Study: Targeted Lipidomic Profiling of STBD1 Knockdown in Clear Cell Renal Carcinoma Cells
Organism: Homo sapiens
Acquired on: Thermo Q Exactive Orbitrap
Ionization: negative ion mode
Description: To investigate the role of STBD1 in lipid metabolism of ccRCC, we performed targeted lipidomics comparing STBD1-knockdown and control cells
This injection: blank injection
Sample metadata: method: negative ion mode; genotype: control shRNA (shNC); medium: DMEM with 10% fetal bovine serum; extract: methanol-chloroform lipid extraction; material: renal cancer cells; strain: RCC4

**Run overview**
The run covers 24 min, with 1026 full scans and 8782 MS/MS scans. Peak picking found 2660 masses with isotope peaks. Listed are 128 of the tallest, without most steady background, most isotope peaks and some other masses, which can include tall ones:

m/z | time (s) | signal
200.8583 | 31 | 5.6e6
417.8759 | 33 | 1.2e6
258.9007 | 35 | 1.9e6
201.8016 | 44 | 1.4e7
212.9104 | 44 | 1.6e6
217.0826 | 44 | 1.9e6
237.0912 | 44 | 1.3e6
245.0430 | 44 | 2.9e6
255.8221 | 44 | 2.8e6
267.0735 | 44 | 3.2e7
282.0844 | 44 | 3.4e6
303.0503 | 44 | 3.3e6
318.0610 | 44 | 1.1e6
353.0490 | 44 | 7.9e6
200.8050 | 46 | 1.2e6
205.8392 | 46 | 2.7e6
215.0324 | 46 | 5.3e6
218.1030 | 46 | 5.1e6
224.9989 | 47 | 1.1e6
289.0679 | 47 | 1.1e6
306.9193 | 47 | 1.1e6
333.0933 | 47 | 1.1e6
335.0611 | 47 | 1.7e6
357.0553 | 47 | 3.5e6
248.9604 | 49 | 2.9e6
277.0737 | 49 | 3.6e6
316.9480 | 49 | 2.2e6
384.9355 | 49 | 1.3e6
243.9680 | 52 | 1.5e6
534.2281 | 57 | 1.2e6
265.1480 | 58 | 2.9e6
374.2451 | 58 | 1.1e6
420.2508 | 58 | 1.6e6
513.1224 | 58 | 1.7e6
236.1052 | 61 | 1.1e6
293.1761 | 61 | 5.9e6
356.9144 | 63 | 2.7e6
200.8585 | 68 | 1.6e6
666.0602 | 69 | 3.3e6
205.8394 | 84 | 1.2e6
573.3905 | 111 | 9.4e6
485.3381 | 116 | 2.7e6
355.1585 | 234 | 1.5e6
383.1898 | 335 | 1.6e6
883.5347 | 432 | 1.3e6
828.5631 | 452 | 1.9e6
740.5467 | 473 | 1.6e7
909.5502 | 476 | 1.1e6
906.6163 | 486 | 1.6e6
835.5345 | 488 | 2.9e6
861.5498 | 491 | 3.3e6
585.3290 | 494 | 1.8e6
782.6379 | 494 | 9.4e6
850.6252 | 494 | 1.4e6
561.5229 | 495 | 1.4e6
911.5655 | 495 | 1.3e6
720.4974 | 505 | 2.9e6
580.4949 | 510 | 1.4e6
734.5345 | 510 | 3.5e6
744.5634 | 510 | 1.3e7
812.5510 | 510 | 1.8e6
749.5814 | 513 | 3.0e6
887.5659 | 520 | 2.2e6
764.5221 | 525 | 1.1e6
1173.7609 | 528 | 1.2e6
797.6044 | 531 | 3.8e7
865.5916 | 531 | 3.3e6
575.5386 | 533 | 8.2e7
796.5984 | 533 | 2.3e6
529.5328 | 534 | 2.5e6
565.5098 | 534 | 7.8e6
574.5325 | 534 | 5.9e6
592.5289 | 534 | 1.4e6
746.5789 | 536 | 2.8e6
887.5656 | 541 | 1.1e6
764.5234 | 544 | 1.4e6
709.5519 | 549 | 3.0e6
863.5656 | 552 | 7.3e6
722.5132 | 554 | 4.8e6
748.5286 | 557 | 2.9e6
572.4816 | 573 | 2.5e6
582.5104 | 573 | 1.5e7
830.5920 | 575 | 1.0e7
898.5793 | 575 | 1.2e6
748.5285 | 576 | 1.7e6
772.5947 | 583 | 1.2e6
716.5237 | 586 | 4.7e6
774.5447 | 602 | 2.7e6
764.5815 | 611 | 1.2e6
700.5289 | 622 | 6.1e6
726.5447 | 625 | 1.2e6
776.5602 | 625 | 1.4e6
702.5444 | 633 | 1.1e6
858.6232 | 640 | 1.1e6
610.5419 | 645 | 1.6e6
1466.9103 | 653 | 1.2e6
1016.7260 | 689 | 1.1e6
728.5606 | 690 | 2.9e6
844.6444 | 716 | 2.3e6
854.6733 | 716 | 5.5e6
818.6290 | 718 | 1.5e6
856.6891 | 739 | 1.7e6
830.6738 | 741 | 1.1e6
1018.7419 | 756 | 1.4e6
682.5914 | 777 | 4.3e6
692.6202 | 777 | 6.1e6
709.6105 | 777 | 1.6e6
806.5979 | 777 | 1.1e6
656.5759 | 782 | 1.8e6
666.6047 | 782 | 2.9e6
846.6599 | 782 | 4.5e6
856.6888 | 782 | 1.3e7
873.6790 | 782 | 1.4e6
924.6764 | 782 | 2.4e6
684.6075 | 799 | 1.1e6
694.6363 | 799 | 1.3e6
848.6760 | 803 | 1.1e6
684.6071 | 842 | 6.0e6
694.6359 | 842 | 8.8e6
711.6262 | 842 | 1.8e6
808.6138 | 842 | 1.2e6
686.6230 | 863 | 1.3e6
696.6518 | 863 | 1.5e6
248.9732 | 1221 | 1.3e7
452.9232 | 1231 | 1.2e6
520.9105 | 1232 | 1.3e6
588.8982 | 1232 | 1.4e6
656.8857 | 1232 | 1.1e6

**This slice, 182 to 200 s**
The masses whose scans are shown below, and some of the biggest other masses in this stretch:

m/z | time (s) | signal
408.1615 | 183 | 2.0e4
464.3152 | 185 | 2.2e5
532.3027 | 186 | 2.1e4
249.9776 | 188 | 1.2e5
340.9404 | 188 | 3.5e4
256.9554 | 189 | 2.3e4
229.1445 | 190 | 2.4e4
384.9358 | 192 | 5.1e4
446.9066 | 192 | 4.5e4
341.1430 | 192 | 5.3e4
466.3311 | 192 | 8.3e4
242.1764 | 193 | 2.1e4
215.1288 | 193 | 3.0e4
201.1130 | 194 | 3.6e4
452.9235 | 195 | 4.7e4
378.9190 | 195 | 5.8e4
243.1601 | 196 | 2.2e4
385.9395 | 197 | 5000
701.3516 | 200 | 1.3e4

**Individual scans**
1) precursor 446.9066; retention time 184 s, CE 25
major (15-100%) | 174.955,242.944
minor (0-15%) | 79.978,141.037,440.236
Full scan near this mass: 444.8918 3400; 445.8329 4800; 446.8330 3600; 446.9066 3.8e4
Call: Likely inorganic or metal-containing ion.

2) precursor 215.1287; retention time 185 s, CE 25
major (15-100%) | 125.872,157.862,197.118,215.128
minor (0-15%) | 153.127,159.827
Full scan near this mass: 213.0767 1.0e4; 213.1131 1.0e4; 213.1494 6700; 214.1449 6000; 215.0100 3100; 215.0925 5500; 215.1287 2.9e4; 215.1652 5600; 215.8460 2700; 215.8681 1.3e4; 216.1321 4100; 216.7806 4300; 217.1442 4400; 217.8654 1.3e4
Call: Likely formula C11H20O4 ([M-H]-, ion C11H19O4-).

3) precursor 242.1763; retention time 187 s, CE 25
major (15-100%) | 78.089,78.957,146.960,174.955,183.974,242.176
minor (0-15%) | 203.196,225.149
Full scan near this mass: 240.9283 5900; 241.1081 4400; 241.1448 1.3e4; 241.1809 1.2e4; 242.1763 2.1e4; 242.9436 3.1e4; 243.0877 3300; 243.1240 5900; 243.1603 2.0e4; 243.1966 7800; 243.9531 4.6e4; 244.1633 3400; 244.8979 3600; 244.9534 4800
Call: Tentative composition C13H24NO3-. A better scan would help confirm this. Some main peaks are unassigned, so the spectrum may be mixed.

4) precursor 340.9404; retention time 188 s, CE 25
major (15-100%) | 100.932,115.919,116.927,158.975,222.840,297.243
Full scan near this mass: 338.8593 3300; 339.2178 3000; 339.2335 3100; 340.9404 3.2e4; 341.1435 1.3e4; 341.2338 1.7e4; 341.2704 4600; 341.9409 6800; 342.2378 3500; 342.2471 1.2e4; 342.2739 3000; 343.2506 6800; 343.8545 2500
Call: Likely inorganic or metal-containing ion. The spectrum may be mixed.

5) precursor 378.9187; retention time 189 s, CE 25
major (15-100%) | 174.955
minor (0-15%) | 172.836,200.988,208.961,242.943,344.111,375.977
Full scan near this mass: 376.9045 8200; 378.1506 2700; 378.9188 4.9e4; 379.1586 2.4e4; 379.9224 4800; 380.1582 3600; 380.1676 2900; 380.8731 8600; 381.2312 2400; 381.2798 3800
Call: Likely inorganic or metal-containing ion.

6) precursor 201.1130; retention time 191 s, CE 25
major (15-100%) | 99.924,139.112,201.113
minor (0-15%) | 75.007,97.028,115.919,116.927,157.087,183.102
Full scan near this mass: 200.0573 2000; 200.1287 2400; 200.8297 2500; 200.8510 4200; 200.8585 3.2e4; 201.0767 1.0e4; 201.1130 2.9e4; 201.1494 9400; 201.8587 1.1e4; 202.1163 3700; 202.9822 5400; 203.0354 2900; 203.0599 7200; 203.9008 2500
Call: Tentative composition C10H17O4-. A better scan would help confirm this. The spectrum may be mixed.

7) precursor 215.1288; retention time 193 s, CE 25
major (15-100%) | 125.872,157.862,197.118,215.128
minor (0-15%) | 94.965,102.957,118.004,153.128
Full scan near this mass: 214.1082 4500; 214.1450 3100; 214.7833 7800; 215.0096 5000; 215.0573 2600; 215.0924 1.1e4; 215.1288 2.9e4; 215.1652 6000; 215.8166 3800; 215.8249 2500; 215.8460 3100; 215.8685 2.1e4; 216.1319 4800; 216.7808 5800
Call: Likely formula C11H20O4 ([M-H]-, ion C11H19O4-). The spectrum may be mixed.

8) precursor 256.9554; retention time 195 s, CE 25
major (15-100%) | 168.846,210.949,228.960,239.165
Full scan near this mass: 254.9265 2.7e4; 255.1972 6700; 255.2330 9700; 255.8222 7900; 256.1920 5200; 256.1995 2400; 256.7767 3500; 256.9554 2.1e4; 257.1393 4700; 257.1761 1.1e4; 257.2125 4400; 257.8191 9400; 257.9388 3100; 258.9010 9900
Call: Likely inorganic or metal-containing ion. The spectrum may be mixed.

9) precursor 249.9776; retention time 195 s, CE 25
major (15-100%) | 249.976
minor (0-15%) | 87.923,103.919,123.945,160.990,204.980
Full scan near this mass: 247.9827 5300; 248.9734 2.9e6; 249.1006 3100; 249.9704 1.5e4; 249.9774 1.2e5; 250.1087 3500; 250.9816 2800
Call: Likely inorganic or metal-containing ion.

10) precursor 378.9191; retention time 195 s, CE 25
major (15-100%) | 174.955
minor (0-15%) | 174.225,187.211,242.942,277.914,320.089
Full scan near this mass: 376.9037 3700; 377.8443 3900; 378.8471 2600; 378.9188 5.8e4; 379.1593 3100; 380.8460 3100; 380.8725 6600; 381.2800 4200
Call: Likely inorganic or metal-containing ion.

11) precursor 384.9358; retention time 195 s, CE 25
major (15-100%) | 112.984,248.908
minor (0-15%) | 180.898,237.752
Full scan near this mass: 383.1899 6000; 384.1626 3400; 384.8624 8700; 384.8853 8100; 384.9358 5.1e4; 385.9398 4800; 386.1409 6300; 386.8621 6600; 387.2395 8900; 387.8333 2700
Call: Likely inorganic or metal-containing ion.

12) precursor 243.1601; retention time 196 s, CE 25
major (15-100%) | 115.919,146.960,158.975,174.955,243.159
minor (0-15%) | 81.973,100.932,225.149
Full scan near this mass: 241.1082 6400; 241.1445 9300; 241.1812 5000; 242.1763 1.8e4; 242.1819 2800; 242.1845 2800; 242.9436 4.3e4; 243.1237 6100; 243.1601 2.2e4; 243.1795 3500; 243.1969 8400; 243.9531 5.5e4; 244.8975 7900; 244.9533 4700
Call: Tentative composition C13H23O4-. Some main peaks are unassigned, so the spectrum may be mixed. The spectrum may be mixed.

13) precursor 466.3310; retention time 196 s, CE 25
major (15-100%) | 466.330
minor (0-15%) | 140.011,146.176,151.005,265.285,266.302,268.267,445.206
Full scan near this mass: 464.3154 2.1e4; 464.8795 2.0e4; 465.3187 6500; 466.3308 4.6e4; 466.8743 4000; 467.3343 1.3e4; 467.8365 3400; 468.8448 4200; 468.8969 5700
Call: Tentative composition C23H49NO6P-. A better scan would help confirm this.

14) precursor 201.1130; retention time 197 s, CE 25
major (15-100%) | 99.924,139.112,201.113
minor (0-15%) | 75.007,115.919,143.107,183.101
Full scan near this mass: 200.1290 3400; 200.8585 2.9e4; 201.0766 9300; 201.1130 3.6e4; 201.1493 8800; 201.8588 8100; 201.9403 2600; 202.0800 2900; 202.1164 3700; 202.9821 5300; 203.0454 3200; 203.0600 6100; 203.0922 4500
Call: Tentative composition C10H17O4-. A better scan would help confirm this. The spectrum may be mixed.

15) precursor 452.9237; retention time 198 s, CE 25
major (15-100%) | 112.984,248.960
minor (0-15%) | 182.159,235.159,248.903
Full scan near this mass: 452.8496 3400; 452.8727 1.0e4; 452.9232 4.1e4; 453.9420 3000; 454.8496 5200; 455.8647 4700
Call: Likely inorganic or metal-containing ion.

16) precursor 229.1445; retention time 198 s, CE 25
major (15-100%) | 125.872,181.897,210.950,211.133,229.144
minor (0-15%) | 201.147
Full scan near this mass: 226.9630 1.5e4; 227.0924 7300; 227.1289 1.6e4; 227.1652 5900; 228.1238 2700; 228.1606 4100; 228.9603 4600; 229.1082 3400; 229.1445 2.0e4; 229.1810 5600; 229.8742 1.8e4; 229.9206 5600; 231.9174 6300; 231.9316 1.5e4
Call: Tentative composition C12H21O4-.

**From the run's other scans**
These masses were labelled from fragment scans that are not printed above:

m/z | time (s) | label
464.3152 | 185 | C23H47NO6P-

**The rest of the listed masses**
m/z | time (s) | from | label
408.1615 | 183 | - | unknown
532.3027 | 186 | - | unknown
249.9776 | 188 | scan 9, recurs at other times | probably an inorganic or metal-containing ion (perhaps background, or a peak's tail)
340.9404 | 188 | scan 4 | probably an inorganic or metal-containing ion
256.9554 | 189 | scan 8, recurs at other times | probably an inorganic or metal-containing ion (perhaps background, or a peak's tail)
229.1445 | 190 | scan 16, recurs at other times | tentatively C12H21O4- (perhaps background, or a peak's tail)
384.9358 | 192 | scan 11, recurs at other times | probably an inorganic or metal-containing ion (perhaps background, or a peak's tail)
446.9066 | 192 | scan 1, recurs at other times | probably an inorganic or metal-containing ion (perhaps background, or a peak's tail)
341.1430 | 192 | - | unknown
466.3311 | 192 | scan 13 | tentatively C23H49NO6P-
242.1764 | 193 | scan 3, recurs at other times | tentatively C13H24NO3- (the spectrum may be mixed) (perhaps background, or a peak's tail)
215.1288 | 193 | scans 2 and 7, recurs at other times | probably C11H20O4 [M-H]- (perhaps background, or a peak's tail)
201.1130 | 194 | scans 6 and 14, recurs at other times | tentatively C10H17O4- (the spectrum may be mixed) (perhaps background, or a peak's tail)
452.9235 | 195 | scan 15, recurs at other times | probably an inorganic or metal-containing ion (perhaps background, or a peak's tail)
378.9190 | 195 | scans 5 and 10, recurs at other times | probably an inorganic or metal-containing ion (perhaps background, or a peak's tail)
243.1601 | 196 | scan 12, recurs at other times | tentatively C13H23O4- (the spectrum may be mixed) (perhaps background, or a peak's tail)
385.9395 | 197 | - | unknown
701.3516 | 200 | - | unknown